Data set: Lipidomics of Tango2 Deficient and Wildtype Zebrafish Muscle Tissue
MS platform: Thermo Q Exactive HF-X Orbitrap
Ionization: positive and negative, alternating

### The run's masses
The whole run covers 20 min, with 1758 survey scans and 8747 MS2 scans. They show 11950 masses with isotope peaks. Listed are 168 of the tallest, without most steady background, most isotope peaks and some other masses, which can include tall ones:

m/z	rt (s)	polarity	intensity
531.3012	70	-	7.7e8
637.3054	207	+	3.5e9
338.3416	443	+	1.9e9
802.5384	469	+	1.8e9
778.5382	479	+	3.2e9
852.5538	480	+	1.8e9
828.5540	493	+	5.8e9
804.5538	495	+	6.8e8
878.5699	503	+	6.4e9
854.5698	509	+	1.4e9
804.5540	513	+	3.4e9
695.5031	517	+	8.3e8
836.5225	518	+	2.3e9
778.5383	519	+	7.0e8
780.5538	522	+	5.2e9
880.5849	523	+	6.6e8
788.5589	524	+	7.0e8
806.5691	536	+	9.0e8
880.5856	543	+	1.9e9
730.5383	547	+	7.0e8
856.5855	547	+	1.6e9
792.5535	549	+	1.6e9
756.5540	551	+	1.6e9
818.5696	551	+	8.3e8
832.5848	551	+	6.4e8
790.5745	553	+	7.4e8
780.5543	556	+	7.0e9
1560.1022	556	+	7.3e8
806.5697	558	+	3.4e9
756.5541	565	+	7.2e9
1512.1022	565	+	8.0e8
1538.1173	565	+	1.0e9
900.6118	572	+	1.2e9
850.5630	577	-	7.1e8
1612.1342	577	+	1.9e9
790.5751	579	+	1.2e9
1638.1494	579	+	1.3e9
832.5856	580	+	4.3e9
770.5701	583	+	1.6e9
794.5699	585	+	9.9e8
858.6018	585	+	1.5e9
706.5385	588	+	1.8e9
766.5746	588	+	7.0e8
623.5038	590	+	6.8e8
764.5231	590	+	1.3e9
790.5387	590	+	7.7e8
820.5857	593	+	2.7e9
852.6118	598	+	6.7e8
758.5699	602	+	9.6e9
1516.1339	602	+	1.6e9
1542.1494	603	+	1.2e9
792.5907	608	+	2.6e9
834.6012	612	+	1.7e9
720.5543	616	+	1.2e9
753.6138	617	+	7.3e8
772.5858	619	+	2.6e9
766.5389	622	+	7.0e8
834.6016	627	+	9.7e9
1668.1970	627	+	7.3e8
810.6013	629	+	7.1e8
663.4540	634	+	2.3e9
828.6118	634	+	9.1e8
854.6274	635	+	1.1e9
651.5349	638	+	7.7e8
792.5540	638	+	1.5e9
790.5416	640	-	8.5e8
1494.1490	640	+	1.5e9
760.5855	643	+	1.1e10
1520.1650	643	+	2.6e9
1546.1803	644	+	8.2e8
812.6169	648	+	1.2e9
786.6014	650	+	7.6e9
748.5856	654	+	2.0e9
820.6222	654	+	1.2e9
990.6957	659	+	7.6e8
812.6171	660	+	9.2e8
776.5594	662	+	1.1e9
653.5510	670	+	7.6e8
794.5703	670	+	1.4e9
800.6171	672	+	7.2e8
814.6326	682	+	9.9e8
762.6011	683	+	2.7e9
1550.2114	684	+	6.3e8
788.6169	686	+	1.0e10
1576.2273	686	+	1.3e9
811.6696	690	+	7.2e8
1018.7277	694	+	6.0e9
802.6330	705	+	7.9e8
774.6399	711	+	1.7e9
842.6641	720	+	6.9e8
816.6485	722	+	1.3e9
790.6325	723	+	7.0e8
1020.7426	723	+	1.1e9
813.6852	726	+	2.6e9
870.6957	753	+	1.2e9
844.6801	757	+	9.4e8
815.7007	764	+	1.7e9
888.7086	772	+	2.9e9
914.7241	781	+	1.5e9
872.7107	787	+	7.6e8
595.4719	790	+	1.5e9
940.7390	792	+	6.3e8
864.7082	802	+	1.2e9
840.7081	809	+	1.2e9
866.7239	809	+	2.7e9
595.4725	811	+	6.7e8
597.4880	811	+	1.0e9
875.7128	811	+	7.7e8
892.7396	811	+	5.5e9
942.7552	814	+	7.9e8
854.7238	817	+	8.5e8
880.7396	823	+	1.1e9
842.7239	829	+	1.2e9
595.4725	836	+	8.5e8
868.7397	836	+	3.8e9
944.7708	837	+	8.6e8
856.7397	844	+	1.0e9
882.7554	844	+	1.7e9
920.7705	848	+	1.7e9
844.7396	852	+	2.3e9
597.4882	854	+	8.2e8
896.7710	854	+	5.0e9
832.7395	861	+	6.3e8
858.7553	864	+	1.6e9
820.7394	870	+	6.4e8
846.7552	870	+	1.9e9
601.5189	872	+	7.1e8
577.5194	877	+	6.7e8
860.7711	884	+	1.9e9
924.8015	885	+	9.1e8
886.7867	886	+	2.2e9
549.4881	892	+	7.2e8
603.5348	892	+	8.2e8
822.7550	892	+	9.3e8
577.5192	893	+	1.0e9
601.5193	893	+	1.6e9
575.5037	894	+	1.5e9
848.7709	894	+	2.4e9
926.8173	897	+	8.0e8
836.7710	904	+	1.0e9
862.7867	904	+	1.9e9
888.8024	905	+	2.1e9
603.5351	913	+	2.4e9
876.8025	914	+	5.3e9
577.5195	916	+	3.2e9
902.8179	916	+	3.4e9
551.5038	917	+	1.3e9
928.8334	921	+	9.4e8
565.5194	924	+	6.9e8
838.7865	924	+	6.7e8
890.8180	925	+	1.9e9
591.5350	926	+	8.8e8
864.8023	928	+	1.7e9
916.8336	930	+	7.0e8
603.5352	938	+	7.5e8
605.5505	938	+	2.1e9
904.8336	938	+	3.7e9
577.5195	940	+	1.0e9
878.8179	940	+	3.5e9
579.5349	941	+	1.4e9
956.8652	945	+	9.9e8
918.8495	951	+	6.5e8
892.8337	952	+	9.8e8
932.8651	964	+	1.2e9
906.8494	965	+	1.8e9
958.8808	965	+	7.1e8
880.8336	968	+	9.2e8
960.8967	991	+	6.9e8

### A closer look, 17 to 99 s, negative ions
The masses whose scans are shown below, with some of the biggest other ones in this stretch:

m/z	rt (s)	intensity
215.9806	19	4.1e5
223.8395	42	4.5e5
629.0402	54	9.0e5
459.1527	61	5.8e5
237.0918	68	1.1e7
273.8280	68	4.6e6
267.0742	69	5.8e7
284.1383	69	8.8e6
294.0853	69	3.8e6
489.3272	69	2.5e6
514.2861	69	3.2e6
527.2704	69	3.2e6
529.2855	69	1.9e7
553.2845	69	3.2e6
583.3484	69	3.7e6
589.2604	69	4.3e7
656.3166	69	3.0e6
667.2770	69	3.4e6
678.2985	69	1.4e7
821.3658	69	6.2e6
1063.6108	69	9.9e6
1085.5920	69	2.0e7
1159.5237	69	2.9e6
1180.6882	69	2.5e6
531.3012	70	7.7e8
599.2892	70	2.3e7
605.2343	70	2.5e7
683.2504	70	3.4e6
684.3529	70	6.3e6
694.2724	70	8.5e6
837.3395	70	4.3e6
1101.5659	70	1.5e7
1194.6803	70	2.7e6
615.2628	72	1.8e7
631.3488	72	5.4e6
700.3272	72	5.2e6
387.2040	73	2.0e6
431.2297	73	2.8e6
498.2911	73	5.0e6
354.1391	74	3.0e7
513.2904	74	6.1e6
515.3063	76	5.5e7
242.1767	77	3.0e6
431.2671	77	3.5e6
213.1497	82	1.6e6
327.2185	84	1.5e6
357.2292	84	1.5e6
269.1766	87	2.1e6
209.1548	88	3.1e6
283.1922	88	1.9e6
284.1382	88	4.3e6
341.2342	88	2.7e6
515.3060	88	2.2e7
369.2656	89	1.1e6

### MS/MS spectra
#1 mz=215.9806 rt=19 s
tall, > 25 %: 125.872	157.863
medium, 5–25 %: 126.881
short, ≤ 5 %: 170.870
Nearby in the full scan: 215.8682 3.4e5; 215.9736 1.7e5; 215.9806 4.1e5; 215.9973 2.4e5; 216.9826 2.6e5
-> Reads as inorganic or metal-containing ion. Estimated probability 0.80. The spectrum may be mixed.

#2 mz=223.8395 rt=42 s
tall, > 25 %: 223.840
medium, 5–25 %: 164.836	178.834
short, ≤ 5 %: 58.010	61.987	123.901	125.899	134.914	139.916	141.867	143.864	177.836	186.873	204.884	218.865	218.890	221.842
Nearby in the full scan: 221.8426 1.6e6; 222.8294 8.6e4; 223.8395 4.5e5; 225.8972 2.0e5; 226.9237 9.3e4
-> Reads as inorganic or metal-containing ion. Estimated probability 0.80.

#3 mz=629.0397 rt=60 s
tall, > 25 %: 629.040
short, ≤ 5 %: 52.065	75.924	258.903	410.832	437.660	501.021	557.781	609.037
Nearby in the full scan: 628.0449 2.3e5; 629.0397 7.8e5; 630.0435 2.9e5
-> Reads as inorganic or metal-containing ion. Estimated probability 0.65.

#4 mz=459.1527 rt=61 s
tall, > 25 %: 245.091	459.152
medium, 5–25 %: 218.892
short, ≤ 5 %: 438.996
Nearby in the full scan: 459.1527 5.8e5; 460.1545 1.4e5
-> Tentative formulas, best first: C21H23N4O8-, score 0.36.

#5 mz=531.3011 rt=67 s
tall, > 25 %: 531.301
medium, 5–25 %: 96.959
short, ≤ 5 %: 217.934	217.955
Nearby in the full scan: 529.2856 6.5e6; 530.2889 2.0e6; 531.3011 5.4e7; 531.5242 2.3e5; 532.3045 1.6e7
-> Best ion formula, uncertain: C27H47O8S-.

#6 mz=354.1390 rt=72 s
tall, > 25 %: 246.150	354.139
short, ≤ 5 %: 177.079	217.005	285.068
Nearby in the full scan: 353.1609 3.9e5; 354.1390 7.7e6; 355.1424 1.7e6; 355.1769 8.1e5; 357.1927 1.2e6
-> Tentative formulas, best first: C17H24NO5S-, score 0.16; C19H21N3O2P-, score 0.08.

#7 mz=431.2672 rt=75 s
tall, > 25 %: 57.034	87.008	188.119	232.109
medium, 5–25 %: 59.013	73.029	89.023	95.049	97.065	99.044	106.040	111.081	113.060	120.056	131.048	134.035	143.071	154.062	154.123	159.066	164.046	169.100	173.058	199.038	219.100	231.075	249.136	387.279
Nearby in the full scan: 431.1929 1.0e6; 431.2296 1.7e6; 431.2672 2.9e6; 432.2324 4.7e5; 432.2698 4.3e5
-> Small ions: 173.058 C6H9N2O4-, 169.100 C8H13N2O2-.

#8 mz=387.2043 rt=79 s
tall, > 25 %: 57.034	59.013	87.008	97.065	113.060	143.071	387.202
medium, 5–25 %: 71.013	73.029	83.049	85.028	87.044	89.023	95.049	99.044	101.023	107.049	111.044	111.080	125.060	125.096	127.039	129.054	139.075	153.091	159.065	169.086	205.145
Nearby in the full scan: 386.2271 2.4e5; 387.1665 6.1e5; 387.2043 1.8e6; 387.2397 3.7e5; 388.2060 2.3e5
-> Tentative formulas, best first: C20H27N4O4-, score 0.89.

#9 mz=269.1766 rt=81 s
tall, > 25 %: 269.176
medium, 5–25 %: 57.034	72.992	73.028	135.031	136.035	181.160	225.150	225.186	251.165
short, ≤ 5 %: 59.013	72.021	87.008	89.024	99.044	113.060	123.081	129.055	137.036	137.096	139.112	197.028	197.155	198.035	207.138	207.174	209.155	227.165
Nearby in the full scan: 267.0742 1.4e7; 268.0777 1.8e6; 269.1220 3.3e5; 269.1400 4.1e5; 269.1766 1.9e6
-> Best ion formula, uncertain: C15H25O4-.

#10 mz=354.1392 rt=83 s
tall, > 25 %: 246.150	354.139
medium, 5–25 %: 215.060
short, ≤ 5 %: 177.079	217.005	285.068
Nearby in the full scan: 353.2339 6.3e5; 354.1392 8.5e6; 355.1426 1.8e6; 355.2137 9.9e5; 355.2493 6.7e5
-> Tentative formulas, best first: C17H24NO5S-, score 0.12.

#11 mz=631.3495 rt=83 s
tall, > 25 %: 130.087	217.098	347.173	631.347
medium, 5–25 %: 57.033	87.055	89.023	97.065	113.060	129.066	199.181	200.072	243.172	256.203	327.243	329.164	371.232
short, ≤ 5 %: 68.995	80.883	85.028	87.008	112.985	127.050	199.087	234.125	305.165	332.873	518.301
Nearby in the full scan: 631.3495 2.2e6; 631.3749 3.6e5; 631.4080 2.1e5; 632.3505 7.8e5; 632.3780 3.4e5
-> Best ion formula, uncertain: C31H47N6O8-. Estimated probability 0.66.
Fragment ions: 631.347 precursor; 518.301 C26H40N5O6-; 371.232 C17H31N4O5-; 329.164 C17H21N4O3-; 327.243 C16H31N4O3-; 256.203 C13H26N3O2-; 243.172 C12H23N2O3-

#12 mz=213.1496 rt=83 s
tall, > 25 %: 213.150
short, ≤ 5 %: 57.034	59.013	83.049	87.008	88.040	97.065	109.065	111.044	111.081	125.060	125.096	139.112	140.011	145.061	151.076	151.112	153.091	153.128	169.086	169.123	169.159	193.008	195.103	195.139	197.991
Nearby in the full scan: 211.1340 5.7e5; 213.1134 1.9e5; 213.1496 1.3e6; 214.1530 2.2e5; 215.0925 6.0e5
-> Best ion formula, uncertain: C12H21O3-.

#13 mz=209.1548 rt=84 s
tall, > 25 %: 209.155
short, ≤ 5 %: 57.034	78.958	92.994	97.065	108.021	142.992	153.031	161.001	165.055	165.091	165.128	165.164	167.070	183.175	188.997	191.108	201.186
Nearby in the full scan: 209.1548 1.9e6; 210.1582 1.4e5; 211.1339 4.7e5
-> Best ion formula, uncertain: C13H21O2-. This ion alone may not settle the call.

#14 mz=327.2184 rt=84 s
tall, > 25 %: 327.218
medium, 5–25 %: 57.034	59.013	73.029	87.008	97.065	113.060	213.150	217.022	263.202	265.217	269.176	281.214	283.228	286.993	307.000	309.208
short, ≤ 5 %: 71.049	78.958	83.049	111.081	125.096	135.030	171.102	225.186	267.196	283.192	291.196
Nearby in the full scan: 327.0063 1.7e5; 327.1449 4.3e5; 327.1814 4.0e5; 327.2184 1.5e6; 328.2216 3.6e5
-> The ion is C18H31O5-.

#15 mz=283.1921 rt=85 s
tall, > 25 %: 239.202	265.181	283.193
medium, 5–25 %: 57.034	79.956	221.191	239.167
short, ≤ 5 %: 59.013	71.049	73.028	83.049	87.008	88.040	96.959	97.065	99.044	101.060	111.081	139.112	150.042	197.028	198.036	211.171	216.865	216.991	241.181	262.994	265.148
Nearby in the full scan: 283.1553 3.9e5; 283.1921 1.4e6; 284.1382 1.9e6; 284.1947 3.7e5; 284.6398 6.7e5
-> Likely formula C16H28O4 ([M-H]-, ion C16H27O4-). Estimated probability 0.80.
Fragment ions: 283.193 precursor; 265.181 C16H25O3- (H2O lost); 241.181 C14H25O3- (C2H2O lost); 239.202 C15H27O2- (CO2 lost); 239.167 C14H23O3- (C2H4O lost); 221.191 C15H25O- (CH2O3 lost); 211.171 C13H23O2- (C3H4O2 lost)

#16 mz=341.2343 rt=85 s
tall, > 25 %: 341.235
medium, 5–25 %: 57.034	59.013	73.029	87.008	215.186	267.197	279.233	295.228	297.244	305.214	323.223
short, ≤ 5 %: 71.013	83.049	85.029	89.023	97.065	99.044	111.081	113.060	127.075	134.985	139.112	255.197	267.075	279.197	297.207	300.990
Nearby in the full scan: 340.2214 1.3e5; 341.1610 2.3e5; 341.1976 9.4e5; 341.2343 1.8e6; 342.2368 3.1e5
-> Best ion formula, uncertain: C19H33O5-. This scan alone may not settle the call.

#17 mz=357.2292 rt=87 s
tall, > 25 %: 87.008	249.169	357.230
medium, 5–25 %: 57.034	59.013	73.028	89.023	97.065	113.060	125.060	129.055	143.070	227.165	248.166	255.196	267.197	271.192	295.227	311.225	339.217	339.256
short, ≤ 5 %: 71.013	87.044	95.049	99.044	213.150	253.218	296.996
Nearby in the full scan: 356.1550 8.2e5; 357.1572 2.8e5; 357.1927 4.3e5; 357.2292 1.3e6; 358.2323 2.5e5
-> The ion is C19H33O6-.

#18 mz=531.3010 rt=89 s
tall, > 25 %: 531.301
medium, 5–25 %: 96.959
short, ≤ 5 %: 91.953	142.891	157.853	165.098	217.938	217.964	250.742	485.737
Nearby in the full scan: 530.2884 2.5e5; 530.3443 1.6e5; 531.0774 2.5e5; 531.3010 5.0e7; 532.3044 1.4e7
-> Best ion formula, uncertain: C27H47O8S-.

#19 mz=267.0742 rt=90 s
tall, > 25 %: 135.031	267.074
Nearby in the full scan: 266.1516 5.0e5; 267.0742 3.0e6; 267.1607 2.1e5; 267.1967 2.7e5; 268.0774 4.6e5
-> [M-H]- of C10H12N4O5; a weak lead is Inosine, O=c1nc[nH]c2c1ncn2C1OC(CO)C(O)C1O or something close to it. Estimated probability 0.52.
Candidates for C10H12N4O5 [M-H]-, with the chance of each: Inosine, O=c1nc[nH]c2c1ncn2C1OC(CO)C(O)C1O, p=0.41; other, p=0.59
Fragment ions: 267.074 precursor; 135.031 C4H7O5-

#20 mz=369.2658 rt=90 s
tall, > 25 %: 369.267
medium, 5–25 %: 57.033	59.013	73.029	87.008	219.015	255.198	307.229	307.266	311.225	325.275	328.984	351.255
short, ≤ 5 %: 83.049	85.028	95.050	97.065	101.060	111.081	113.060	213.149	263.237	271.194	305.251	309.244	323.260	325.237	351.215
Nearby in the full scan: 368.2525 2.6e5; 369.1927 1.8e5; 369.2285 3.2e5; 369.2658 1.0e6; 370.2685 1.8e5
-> Best ion formula, uncertain: C21H37O5-.

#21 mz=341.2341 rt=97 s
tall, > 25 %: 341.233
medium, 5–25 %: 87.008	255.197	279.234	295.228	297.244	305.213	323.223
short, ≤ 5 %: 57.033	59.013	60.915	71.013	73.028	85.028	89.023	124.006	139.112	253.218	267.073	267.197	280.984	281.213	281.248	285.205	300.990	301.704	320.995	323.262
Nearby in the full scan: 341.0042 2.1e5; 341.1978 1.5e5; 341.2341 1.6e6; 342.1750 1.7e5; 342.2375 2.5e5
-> Best ion formula, uncertain: C19H33O5-. This scan alone may not settle the call. Estimated probability 0.69.
Fragment ions: 341.233 precursor; 323.223 C19H31O4- (H2O lost); 305.213 C19H29O3- (2 H2O lost); 297.244 C18H33O3- (CO2 lost); 281.213 C17H29O3- (C2H4O2 lost); 279.234 C18H31O2- (CH2O3 lost); 267.197 C16H27O3- (C3H6O2 lost); 253.218 C16H29O2- (C3H4O3 lost)

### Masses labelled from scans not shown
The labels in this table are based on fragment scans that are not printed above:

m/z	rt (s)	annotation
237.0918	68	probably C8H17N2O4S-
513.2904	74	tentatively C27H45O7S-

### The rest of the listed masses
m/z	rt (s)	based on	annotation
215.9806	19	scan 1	probably an inorganic or metal-containing ion
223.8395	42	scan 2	probably an inorganic or metal-containing ion
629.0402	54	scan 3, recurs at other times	probably an inorganic or metal-containing ion (perhaps background, or a peak's tail)
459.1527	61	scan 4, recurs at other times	unlabelled (perhaps background, or a peak's tail)
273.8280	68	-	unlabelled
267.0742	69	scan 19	tentatively Inosine or an isomer, C10H12N4O5 [M-H]-
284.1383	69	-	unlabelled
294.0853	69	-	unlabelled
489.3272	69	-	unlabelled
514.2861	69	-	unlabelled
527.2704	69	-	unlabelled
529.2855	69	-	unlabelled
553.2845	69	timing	probably [M+Na-2H]- of the molecule that gives 531.3012 (tentatively C27H48O8S)
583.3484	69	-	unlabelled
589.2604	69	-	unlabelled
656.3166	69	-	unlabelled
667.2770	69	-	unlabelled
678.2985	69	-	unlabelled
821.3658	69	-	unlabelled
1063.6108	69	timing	probably [2M-H]- of the molecule that gives 531.3012 (tentatively C27H48O8S)
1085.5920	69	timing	probably [2M+Na-2H]- of the molecule that gives 531.3012 (tentatively C27H48O8S)
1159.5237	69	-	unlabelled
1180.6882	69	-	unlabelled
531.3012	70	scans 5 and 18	tentatively C27H47O8S-, which with 553.2845, 599.2892, 1063.6108 and 1085.5920 fits [M-H]- of C27H48O8S
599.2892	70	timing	probably [M-H+HCOONa]- of the molecule that gives 531.3012 (tentatively C27H48O8S)
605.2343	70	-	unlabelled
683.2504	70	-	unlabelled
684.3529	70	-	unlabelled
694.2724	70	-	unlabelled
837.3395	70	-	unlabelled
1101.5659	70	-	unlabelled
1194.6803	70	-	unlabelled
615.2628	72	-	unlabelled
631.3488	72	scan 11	tentatively C31H47N6O8-
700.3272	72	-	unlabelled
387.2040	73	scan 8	unlabelled
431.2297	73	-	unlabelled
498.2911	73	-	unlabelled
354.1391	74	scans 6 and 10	unlabelled
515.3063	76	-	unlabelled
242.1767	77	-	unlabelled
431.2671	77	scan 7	unlabelled
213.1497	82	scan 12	tentatively C12H21O3-
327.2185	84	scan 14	probably C18H31O5-
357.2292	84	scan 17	probably C19H33O6-
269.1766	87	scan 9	tentatively C15H25O4-
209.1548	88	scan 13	tentatively C13H21O2-
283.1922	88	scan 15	probably C16H28O4 [M-H]-
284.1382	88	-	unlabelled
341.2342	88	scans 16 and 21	tentatively C19H33O5-
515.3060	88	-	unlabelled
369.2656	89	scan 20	tentatively C21H37O5-

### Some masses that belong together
- At 70 s, 5 masses probably come from one molecule, C27H48O8S: 531.3012 [M-H]-, 553.2845 [M+Na-2H]-, 599.2892 [M-H+HCOONa]-, 1063.6108 [2M-H]- and 1085.5920 [2M+Na-2H]-.